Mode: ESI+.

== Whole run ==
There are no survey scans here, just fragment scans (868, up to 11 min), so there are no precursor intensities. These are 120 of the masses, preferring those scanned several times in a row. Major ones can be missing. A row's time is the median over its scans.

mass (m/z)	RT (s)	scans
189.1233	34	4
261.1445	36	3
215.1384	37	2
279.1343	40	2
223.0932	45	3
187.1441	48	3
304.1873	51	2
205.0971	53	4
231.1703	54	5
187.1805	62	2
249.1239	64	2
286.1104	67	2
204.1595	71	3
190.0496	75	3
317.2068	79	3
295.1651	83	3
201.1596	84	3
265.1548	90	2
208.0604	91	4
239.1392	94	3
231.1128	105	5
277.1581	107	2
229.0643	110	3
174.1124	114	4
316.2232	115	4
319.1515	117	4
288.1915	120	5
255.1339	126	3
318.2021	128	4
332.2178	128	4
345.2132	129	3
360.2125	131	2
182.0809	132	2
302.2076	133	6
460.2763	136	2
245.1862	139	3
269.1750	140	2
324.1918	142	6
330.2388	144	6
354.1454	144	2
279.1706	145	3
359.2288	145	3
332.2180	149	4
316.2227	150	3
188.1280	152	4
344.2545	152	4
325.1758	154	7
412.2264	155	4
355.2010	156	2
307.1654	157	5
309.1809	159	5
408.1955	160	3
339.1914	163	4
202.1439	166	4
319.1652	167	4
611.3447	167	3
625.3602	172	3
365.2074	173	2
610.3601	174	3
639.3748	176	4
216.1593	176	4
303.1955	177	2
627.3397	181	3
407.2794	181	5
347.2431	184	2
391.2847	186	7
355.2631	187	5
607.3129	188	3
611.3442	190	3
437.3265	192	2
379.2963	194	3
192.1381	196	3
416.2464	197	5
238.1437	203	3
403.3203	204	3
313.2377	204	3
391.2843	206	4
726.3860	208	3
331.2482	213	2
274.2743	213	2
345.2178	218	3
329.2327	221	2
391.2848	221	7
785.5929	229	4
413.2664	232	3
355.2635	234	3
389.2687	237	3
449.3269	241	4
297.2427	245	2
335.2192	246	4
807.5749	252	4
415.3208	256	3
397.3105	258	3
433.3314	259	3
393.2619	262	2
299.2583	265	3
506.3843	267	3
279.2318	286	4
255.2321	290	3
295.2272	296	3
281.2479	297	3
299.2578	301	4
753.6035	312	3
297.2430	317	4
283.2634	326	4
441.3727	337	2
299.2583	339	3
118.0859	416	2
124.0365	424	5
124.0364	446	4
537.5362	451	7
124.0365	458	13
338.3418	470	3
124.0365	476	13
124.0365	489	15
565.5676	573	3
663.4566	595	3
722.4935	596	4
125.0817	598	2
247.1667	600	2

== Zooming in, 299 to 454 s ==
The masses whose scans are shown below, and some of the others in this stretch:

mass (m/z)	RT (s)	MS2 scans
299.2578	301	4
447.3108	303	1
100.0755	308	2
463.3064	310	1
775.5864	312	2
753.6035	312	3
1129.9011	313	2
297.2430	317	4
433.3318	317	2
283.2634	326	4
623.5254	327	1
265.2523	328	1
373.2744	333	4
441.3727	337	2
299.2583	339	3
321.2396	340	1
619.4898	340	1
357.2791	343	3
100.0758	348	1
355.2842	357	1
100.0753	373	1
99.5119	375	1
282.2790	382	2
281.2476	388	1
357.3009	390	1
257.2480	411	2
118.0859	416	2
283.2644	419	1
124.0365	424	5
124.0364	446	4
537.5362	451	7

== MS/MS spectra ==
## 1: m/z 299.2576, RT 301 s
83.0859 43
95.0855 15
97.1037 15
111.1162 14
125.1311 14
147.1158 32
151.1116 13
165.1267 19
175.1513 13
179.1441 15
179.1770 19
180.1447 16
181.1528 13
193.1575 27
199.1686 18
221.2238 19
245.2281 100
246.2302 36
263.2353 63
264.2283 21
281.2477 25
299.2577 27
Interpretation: Mass differences fit H2O to 281.2477. Best ion formula, uncertain: C18H35O3+.

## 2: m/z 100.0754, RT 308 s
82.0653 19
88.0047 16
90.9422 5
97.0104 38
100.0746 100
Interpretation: Mass differences fit H2O to 82.0653. Best ion formula, uncertain: C5H10NO+. This ion alone may not settle the call.

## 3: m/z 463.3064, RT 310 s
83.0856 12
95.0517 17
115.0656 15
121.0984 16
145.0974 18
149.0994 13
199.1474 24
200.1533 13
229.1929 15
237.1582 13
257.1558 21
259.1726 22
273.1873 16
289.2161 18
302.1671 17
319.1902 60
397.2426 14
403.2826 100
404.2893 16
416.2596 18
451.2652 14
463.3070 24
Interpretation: Low-mass fragments fit 145.0974 C6H13N2O2+, 83.0856 C6H11+.

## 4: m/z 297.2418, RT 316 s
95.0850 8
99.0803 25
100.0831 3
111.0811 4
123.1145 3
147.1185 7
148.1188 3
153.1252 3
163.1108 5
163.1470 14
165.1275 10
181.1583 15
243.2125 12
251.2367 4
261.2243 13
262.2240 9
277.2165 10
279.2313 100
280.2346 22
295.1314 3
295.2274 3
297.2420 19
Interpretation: Assigned product ions: 279.2313 C18H31O2+, 181.1583 C12H21O+, 165.1275 C11H17O+, 99.0803 C6H11O+. Likely formula C18H32O3 ([M+H]+, ion C18H33O3+). Estimated probability 0.93. Class: Fatty Acyls.

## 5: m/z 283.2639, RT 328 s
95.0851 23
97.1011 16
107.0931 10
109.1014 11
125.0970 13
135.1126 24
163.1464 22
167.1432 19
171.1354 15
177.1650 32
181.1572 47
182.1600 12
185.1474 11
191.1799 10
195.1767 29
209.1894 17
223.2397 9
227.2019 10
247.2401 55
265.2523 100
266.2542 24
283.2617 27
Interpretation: Mass differences fit H2O to 265.2523. The ion is C18H35O2+.

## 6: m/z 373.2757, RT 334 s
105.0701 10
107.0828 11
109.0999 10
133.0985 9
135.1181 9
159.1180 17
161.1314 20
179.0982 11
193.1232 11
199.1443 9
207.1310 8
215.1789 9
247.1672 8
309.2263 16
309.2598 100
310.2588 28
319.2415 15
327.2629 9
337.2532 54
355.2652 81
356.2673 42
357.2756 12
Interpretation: Mass differences fit H2O to 355.2652, CH2O2 + H2O to 309.2598. Low-mass fragments fit 105.0701 C8H9+.

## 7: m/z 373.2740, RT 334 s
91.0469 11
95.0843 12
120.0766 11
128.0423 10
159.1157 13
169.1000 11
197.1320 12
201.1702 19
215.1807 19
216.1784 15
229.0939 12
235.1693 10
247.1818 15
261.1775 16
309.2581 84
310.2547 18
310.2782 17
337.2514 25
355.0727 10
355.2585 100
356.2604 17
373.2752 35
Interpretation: Mass differences fit CH2O2 + H2O to 309.2581. The ion is C24H37O3+.

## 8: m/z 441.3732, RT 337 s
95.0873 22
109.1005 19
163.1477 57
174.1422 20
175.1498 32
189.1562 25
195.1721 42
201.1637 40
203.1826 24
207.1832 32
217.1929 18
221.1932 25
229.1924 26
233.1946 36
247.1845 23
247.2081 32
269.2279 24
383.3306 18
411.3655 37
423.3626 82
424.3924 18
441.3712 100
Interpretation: Mass differences fit H2O to 423.3626. The ion is C30H49O2+. Much of the strong signal is not assigned to this ion.

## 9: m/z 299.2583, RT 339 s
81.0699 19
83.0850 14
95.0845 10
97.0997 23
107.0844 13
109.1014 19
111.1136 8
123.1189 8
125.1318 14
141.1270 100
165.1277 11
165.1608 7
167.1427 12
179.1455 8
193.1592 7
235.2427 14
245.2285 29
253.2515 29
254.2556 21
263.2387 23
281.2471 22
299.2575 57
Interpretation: Mass differences fit H2O to 281.2471, CH2O2 + H2O to 235.2427. Likely formula C18H34O3 ([M+H]+, ion C18H35O3+). Estimated probability 0.87.
Possible structures for C18H34O3 [M+H]+ (probability): 0.26 10-Oxooctadecanoic acid, CCCCCCCCC(=O)CCCCCCCCC(=O)O | 0.05 FA 18:1+1O, CCCCCCCCC1OC1CCCCCCCC(=O)O | 0.69 not listed

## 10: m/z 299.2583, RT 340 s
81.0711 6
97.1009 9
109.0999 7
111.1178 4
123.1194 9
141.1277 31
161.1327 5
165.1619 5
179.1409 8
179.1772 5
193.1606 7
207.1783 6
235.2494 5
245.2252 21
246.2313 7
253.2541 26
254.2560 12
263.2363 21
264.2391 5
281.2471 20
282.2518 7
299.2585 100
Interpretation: Mass differences fit H2O to 281.2471, 2 H2O to 263.2363. The ion is C18H35O3+. This scan alone may not settle the call.

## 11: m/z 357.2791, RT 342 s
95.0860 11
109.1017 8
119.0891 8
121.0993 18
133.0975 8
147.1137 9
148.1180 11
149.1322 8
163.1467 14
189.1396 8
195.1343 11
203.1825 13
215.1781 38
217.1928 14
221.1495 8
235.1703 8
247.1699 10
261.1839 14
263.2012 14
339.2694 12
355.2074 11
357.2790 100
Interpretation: Mass differences fit H2O to 339.2694. Assigned ions: 263.2012 C17H27O2+, 261.1839 C17H25O2+. The ion is C24H37O2+.

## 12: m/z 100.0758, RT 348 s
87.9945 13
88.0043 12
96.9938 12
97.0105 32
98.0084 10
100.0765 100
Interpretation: Best ion formula, uncertain: C5H10NO+.

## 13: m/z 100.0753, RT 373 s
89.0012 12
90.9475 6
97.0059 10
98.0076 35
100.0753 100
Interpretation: Best ion formula, uncertain: C5H10NO+. This ion alone may not settle the call.

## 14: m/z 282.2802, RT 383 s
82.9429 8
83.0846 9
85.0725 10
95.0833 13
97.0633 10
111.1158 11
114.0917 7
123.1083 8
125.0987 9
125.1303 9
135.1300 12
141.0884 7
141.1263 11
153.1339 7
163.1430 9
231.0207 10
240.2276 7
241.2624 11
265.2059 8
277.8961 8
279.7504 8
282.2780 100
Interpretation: Best ion formula, uncertain: C18H36NO+. This scan alone may not settle the call.

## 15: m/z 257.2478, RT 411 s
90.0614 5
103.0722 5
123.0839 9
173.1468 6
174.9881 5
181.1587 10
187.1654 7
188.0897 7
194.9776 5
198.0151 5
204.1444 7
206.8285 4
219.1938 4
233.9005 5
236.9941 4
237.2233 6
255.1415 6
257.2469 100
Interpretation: The ion is C16H33O2+. This scan alone may not settle the call.

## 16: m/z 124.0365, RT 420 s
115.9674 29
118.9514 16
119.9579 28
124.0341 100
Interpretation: Best ion formula, uncertain: C4H7NNaO2+. This scan alone may not settle the call.

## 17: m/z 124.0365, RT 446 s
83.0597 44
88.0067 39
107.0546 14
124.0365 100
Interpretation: Best ion formula, uncertain: C4H7NNaO2+. This scan alone may not settle the call.

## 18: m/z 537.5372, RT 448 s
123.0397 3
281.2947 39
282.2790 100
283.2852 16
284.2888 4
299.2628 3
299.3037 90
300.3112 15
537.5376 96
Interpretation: Tentatively N-[2-(hexadecanoylamino)ethyl]hexadecanamide, CCCCCCCCCCCCCCCC(=O)NCCNC(=O)CCCCCCCCCCCCCCC or a related isomer (C34H68N2O2, [M+H]+). This scan alone may not settle the call. Estimated probability 0.52.

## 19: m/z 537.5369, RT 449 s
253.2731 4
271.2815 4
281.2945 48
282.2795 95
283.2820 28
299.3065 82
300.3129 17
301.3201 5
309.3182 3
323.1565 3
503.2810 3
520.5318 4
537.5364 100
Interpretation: Tentatively N-[2-(hexadecanoylamino)ethyl]hexadecanamide, CCCCCCCCCCCCCCCC(=O)NCCNC(=O)CCCCCCCCCCCCCCC or a related isomer (C34H68N2O2, [M+H]+). Estimated probability 0.65. Class: Fatty Acyls.

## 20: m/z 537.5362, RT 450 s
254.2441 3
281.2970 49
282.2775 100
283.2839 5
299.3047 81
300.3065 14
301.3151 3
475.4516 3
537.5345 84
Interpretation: The ion is C34H69N2O2+. This scan alone may not settle the call.

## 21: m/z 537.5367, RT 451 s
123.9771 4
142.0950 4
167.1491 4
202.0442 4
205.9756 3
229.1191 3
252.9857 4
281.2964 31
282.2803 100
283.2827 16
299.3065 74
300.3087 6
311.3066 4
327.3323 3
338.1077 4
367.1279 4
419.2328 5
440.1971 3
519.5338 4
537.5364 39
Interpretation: The ion is C34H69N2O2+. This scan alone may not settle the call.

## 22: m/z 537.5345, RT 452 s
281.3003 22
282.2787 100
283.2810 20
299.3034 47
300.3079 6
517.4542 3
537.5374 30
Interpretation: Tentatively N-[2-(hexadecanoylamino)ethyl]hexadecanamide, CCCCCCCCCCCCCCCC(=O)NCCNC(=O)CCCCCCCCCCCCCCC or a related isomer (C34H68N2O2, [M+H]+). Estimated probability 0.63. Class: Fatty Acyls. This scan alone may not settle the call.

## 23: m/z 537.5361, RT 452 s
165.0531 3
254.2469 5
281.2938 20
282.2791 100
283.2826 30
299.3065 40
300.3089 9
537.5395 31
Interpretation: Tentatively N-[2-(hexadecanoylamino)ethyl]hexadecanamide, CCCCCCCCCCCCCCCC(=O)NCCNC(=O)CCCCCCCCCCCCCCC or a related isomer (C34H68N2O2, [M+H]+). Estimated probability 0.63. Class: Fatty Acyls. This scan alone may not settle the call.

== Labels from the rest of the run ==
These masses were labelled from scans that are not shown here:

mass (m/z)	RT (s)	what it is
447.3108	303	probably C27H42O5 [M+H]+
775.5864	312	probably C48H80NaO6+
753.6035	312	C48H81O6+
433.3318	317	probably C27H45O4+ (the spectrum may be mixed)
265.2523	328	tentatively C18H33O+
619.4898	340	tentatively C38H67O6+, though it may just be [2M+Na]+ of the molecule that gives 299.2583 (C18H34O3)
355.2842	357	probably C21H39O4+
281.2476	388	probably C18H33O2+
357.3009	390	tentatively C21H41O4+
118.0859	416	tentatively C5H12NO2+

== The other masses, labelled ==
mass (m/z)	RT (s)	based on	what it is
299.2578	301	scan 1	tentatively C18H35O3+
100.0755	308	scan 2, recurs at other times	tentatively C5H10NO+ (perhaps background, or a peak's tail)
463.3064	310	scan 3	unknown
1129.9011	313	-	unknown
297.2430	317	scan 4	probably C18H32O3 [M+H]+
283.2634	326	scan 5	probably C18H35O2+
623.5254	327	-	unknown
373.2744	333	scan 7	probably C24H37O3+
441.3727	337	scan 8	probably C30H49O2+ (the spectrum may be mixed)
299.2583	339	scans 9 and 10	probably C18H34O3 [M+H]+
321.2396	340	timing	probably [M+Na]+ of the molecule that gives 299.2583 (C18H34O3)
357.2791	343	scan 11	probably C24H37O2+
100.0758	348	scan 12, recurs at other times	tentatively C5H10NO+ (perhaps background, or a peak's tail)
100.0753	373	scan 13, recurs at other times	tentatively C5H10NO+ (perhaps background, or a peak's tail)
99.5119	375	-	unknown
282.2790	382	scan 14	tentatively C18H36NO+
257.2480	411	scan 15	probably C16H33O2+
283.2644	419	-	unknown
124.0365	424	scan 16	tentatively C4H7NNaO2+
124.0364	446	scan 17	tentatively C4H7NNaO2+
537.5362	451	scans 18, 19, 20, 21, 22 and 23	tentatively N-[2-(hexadecanoylamino)ethyl]hexadecanamide or an isomer, C34H68N2O2 [M+H]+, usually a lab contaminant

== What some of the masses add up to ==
- At 339 s, 2 masses probably come from one molecule, C18H34O3: 299.2583 [M+H]+ and 321.2396 [M+Na]+.